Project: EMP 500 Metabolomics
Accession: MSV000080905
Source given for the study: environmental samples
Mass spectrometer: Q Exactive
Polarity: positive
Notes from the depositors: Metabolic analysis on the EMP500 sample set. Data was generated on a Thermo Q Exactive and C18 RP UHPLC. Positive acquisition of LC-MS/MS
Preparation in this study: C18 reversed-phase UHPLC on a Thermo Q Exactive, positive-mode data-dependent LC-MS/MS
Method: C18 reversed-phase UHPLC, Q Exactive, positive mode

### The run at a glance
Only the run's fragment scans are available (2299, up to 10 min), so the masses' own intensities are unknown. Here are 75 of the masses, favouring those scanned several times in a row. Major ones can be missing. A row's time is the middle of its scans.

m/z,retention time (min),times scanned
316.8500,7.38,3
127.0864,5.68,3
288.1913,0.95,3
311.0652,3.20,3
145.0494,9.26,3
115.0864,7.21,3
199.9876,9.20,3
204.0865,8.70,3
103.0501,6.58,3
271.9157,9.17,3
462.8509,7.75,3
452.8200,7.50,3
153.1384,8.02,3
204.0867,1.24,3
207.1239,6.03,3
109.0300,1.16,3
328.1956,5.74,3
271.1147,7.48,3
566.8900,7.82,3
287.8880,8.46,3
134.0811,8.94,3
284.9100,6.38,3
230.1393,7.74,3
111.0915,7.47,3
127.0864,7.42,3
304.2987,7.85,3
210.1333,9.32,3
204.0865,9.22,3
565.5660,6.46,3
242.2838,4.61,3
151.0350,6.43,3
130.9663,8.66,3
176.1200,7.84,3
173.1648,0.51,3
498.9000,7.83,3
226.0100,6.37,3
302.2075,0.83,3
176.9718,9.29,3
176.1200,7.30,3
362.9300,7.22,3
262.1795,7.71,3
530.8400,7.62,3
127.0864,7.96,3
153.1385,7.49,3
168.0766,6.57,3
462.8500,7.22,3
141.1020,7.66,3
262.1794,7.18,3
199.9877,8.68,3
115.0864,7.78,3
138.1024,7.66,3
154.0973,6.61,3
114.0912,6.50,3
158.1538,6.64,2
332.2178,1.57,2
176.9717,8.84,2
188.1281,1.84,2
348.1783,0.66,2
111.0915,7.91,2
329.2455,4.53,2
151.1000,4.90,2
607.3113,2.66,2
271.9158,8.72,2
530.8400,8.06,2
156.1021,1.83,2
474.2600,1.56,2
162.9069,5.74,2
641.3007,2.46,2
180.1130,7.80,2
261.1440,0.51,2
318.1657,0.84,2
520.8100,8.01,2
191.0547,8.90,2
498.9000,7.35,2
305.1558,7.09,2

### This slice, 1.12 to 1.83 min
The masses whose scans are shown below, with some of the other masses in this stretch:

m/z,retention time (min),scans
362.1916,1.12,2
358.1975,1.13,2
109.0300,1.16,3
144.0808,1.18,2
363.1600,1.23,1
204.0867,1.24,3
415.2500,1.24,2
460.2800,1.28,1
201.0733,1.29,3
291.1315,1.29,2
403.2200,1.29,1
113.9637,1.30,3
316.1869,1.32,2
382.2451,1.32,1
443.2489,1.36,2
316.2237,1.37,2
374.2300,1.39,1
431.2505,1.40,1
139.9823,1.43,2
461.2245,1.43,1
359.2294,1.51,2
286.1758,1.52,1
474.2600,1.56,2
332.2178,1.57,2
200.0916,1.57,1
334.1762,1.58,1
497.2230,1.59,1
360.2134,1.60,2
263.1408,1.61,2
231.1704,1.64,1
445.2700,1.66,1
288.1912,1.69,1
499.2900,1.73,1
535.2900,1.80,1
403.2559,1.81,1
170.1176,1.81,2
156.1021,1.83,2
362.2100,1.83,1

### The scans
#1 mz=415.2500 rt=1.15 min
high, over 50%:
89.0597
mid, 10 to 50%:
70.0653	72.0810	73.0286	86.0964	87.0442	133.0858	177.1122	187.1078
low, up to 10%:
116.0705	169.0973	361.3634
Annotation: By mass alone: 116.0705 C5H10NO2+, 89.0597 C4H9O2+, 87.0442 C4H7O2+, 86.0964 C5H12N+, 73.0286 C3H5O2+, 72.0810 C4H10N+, 70.0653 C4H8N+. Often a marker: 89.0597 (polyethylene glycol unit), 70.0653 (proline immonium); isomers are possible.

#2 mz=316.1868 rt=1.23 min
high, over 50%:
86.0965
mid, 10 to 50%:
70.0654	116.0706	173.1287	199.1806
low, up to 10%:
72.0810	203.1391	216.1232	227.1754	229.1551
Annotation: Ion C14H26N3O5+, likely [M+H]+ of C14H25N3O5; structure open. Likely class: Carboxylic acids and derivatives.
Possible structures for C14H25N3O5 [M+H]+ (probability):
Ser-Ile-Pro, CCC(C)C(NC(=O)C(N)CO)C(=O)N1CCCC1C(=O)O, p=0.17
Ser-Leu-Pro, CC(C)CC(NC(=O)C(N)CO)C(=O)N1CCCC1C(=O)O, p=0.05
Ile-Ser-Pro, CCC(C)C(N)C(=O)NC(CO)C(=O)N1CCCC1C(=O)O, p=0.05
none of these, p=0.73
Annotated peaks:
70.0654 = C4H8N+
72.0810 = C4H10N+
86.0965 = C5H12N+
116.0706 = C5H10NO2+
173.1287 = C8H17N2O2+ (C6H9NO3 lost)
199.1806 = C11H23N2O+ (C3H3NO4 lost)
203.1391 = C9H19N2O3+ (C5H7NO2 lost)
216.1232 = C10H18NO4+ (C4H8N2O lost)
227.1754 = C12H23N2O2+ (C2H3NO3 lost)
229.1551 = C11H21N2O3+ (C3H5NO2 lost)

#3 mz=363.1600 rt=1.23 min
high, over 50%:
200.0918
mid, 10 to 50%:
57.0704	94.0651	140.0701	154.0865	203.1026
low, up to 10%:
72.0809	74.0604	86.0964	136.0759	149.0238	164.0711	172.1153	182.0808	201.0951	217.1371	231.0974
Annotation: By mass alone: 154.0865 C8H12NO2+, 136.0759 C8H10NO+, 94.0651 C6H8N+, 86.0964 C5H12N+, 74.0604 C3H8NO+, 57.0704 C4H9+.

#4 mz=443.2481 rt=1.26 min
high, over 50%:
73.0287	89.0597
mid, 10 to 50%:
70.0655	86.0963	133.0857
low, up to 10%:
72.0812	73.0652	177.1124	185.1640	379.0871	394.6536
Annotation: By mass alone: 89.0597 C4H9O2+, 86.0963 C5H12N+, 73.0287 C3H5O2+, 72.0812 C4H10N+, 70.0655 C4H8N+. Often a marker: 89.0597 (polyethylene glycol unit), 86.0963 (leucine or isoleucine immonium), 70.0655 (proline immonium); isomers are possible.

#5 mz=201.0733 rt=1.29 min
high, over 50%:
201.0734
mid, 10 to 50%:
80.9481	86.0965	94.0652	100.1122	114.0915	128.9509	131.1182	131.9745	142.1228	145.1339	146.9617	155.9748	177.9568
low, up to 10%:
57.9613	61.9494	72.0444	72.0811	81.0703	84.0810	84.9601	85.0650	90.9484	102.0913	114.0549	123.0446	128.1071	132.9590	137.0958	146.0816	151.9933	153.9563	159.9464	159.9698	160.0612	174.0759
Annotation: Likely inorganic or metal-containing ion. A better scan would help confirm this.

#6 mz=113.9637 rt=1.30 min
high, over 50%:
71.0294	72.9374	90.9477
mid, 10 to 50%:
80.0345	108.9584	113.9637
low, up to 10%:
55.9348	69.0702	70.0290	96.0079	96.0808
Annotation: Likely iron adduct ion: FeC2H4NO+.

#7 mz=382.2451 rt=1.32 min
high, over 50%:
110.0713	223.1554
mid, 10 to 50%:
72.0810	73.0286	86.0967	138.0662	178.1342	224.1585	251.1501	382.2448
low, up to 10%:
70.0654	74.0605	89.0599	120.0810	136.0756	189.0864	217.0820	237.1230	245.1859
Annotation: Ion C18H32N5O4+, likely [M+H]+ of C18H31N5O4; structure open.
Possible structures for C18H31N5O4 [M+H]+ (probability):
CC(C)CC(NC(=O)C(CC(C)C)NC(=O)C(N)Cc1cnc[nH]1)C(=O)O, p=0.16
CCC(C)C(NC(=O)C(CC(C)C)NC(=O)C(N)Cc1cnc[nH]1)C(=O)O, p=0.08
CCC(C)C(NC(=O)C(NC(=O)C(N)Cc1cnc[nH]1)C(C)CC)C(=O)O, p=0.08
CCC(C)C(NC(=O)C(N)Cc1cnc[nH]1)C(=O)NC(CC(C)C)C(=O)O, p=0.06
none of these, p=0.62
Annotated peaks:
70.0654 = C4H8N+
72.0810 = C4H10N+
73.0286 = C3H5O2+
86.0967 = C5H12N+
110.0713 = C5H8N3+
120.0810 = C8H10N+
136.0756 = C8H10NO+
138.0662 = C6H8N3O+
178.1342 = C10H16N3+
223.1554 = C11H19N4O+ (C7H13NO3 lost)
237.1230 = C12H17N2O3+ (C6H15N3O lost)
245.1859 = C12H25N2O3+ (C6H7N3O lost)
251.1501 = C12H19N4O2+ (C6H13NO2 lost)
382.2448 = C18H32N5O4+ precursor

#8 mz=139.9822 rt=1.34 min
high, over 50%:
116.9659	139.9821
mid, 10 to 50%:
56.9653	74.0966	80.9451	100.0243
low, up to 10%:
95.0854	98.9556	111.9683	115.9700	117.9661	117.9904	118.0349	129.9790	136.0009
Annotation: Likely inorganic or metal-containing ion.

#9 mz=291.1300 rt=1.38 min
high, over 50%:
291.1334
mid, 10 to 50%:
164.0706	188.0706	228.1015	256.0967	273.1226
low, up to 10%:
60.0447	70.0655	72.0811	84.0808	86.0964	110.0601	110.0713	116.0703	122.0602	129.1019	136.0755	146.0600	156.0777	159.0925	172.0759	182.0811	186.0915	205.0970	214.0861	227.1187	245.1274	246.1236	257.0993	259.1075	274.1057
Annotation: By mass alone: 122.0602 C7H8NO+, 110.0601 C6H8NO+, 86.0964 C5H12N+, 72.0811 C4H10N+, 70.0655 C4H8N+. Often a marker: 86.0964 (leucine or isoleucine immonium); isomers are possible.

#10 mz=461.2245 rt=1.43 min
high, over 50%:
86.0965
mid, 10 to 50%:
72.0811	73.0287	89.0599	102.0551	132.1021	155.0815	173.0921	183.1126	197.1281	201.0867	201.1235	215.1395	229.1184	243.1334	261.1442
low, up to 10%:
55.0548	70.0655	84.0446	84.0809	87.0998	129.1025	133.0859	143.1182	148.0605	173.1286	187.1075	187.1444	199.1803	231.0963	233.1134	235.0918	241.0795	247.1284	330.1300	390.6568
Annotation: Ion C19H33N4O9+, likely [M+H]+ of C19H32N4O9; structure open. A better scan would help confirm this.
Annotated peaks:
70.0655 = C4H8N+
72.0811 = C4H10N+
73.0287 = C3H5O2+
84.0446 = C4H6NO+
84.0809 = C5H10N+
86.0965 = C5H12N+
89.0599 = C4H9O2+
102.0551 = C4H8NO2+
129.1025 = C6H13N2O+
132.1021 = C6H14NO2+
133.0859 = C6H13O3+
148.0605 = C5H10NO4+
155.0815 = C7H11N2O2+
173.0921 = C7H13N2O3+
183.1126 = C9H15N2O2+
187.1075 = C8H15N2O3+
187.1444 = C9H19N2O2+
197.1281 = C10H17N2O2+
199.1803 = C11H23N2O+
201.0867 = C8H13N2O4+
201.1235 = C9H17N2O3+
215.1395 = C10H19N2O3+
229.1184 = C10H17N2O4+
243.1334 = C11H19N2O4+
247.1284 = C10H19N2O5+
261.1442 = C11H21N2O5+

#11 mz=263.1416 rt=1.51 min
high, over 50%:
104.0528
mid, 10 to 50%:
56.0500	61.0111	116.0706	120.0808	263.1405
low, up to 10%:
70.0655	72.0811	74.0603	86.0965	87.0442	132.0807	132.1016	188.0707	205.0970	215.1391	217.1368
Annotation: Ion C11H23N2O3S+, likely [M+H]+ of C11H22N2O3S; structure open. Likely class: Carboxylic acids and derivatives.
Annotated peaks:
56.0500 = C3H6N+
61.0111 = C2H5S+
70.0655 = C4H8N+ (C7H15NO3S lost)
74.0603 = C3H8NO+ (C8H15NO2S lost)
86.0965 = C5H12N+ (C6H11NO3S lost)
87.0442 = C4H7O2+ (C7H16N2OS lost)
104.0528 = C4H10NS+ (C7H13NO3 lost)
116.0706 = C5H10NO2+ (C6H13NOS lost)
120.0808 = C8H10N+
132.0807 = C9H10N+
132.1016 = C6H14NO2+ (C5H9NOS lost)
215.1391 = C10H19N2O3+ (CH4S lost)
263.1405 = C11H23N2O3S+ precursor

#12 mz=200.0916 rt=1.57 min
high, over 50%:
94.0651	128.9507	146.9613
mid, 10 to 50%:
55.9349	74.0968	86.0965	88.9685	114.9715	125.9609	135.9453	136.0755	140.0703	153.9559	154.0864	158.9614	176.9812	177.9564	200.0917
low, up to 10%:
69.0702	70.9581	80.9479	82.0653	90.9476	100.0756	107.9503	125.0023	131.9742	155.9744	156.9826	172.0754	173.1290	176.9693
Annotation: Ion C9H14NO4+, likely [M+H]+ of C9H13NO4; structure open. Some main peaks are unassigned, so the spectrum may be mixed.

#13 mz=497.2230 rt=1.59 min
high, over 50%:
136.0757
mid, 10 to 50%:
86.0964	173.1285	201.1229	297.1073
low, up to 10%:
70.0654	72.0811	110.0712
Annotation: Ion C22H33N4O9+, likely [M+H]+ of C22H32N4O9; structure open.
Possible structures for C22H32N4O9 [M+H]+ (probability):
CCC(C)C(NC(=O)C(N)CO)C(=O)NC(Cc1ccc(O)cc1)C(=O)NC(CC(=O)O)C(=O)O, p=0.13
none of these, p=0.87
Annotated peaks:
70.0654 = C4H8N+
72.0811 = C4H10N+
86.0964 = C5H12N+
136.0757 = C8H10NO+
173.1285 = C8H17N2O2+
201.1229 = C9H17N2O3+
297.1073 = C13H17N2O6+

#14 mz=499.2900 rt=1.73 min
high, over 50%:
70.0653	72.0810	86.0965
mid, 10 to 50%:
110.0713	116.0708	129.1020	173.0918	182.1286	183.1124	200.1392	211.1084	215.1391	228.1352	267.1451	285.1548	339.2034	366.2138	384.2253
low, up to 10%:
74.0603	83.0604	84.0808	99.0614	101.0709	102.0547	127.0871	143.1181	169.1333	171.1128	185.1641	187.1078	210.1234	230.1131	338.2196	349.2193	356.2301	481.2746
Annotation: Ion C22H39N6O7+, likely [M+H]+ of C22H38N6O7; structure open. Likely class: Polypeptides.
Possible structures for C22H38N6O7 [M+H]+ (probability):
CC(C)C(NC(=O)C(N)CCC(N)=O)C(=O)NCC(=O)NC(C(=O)N1CCCC1C(=O)O)C(C)C (in silico), p=0.12
none of these, p=0.88
Annotated peaks:
70.0653 = C4H8N+
72.0810 = C4H10N+
74.0603 = C3H8NO+
83.0604 = C4H7N2+
84.0808 = C5H10N+
86.0965 = C5H12N+
101.0709 = C4H9N2O+
102.0547 = C4H8NO2+
110.0713 = C5H8N3+
116.0708 = C5H10NO2+
127.0871 = C6H11N2O+
129.1020 = C6H13N2O+
143.1181 = C7H15N2O+
169.1333 = C9H17N2O+
171.1128 = C8H15N2O2+
173.0918 = C7H13N2O3+
182.1286 = C9H16N3O+
183.1124 = C9H15N2O2+
200.1392 = C9H18N3O2+
210.1234 = C10H16N3O2+
211.1084 = C10H15N2O3+
215.1391 = C10H19N2O3+
228.1352 = C10H18N3O3+
230.1131 = C9H16N3O4+
285.1548 = C12H21N4O4+
338.2196 = C16H28N5O3+ (C6H11NO4 lost)
339.2034 = C16H27N4O4+ (C6H12N2O3 lost)
356.2301 = C16H30N5O4+ (C6H9NO3 lost)
366.2138 = C17H28N5O4+ (C5H11NO3 lost)
384.2253 = C17H30N5O5+ (C5H9NO2 lost)
481.2746 = C22H37N6O6+ (H2O lost)

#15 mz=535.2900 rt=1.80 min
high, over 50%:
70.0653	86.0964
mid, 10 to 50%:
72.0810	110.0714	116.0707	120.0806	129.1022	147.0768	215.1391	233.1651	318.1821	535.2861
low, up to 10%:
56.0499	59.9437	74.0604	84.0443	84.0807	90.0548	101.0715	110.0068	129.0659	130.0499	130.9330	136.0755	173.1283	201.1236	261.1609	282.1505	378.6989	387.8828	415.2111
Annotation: By mass alone: 130.0499 C5H8NO3+, 129.1022 C6H13N2O+, 129.0659 C5H9N2O2+, 120.0806 C8H10N+, 116.0707 C5H10NO2+, 101.0715 C4H9N2O+, 90.0548 C3H8NO2+, 86.0964 C5H12N+, 84.0807 C5H10N+, 84.0443 C4H6NO+, 74.0604 C3H8NO+, 72.0810 C4H10N+, 70.0653 C4H8N+, 56.0499 C3H6N+. Often a marker: 120.0806 (phenylalanine immonium), 86.0964 (leucine or isoleucine immonium), 70.0653 (proline immonium); isomers are possible.

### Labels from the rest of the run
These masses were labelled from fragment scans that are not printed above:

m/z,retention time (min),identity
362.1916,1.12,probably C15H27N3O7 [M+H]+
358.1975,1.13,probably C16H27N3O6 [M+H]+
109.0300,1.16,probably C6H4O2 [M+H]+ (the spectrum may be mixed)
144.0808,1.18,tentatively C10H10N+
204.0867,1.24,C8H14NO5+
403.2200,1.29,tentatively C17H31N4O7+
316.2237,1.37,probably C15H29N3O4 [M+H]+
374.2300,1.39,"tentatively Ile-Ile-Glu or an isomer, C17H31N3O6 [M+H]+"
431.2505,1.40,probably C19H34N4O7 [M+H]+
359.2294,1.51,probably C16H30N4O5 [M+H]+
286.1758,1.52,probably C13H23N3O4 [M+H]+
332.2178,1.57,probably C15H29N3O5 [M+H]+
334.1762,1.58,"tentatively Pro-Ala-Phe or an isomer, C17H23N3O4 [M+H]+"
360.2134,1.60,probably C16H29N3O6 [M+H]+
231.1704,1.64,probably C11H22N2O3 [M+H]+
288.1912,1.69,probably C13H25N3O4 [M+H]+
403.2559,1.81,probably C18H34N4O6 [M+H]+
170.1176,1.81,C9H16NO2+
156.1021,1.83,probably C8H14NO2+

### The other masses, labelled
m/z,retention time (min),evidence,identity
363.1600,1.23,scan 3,unknown
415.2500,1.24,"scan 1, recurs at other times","unknown (perhaps background, or a peak's tail)"
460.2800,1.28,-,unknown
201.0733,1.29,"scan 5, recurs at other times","probably an inorganic or metal-containing ion (perhaps background, or a peak's tail)"
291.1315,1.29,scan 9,unknown
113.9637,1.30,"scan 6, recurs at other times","probably an iron adduct ion (perhaps background, or a peak's tail)"
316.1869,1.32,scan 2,probably C14H25N3O5 [M+H]+
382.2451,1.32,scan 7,probably C18H31N5O4 [M+H]+
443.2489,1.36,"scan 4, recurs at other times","unknown (perhaps background, or a peak's tail)"
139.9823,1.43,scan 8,probably an inorganic or metal-containing ion
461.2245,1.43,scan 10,probably C19H32N4O9 [M+H]+
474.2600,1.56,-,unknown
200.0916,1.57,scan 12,probably C9H13NO4 [M+H]+ (the spectrum may be mixed)
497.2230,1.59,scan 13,probably C22H32N4O9 [M+H]+
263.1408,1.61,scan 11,probably C11H22N2O3S [M+H]+
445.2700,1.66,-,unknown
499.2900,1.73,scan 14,probably C22H38N6O7 [M+H]+
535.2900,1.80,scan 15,unknown
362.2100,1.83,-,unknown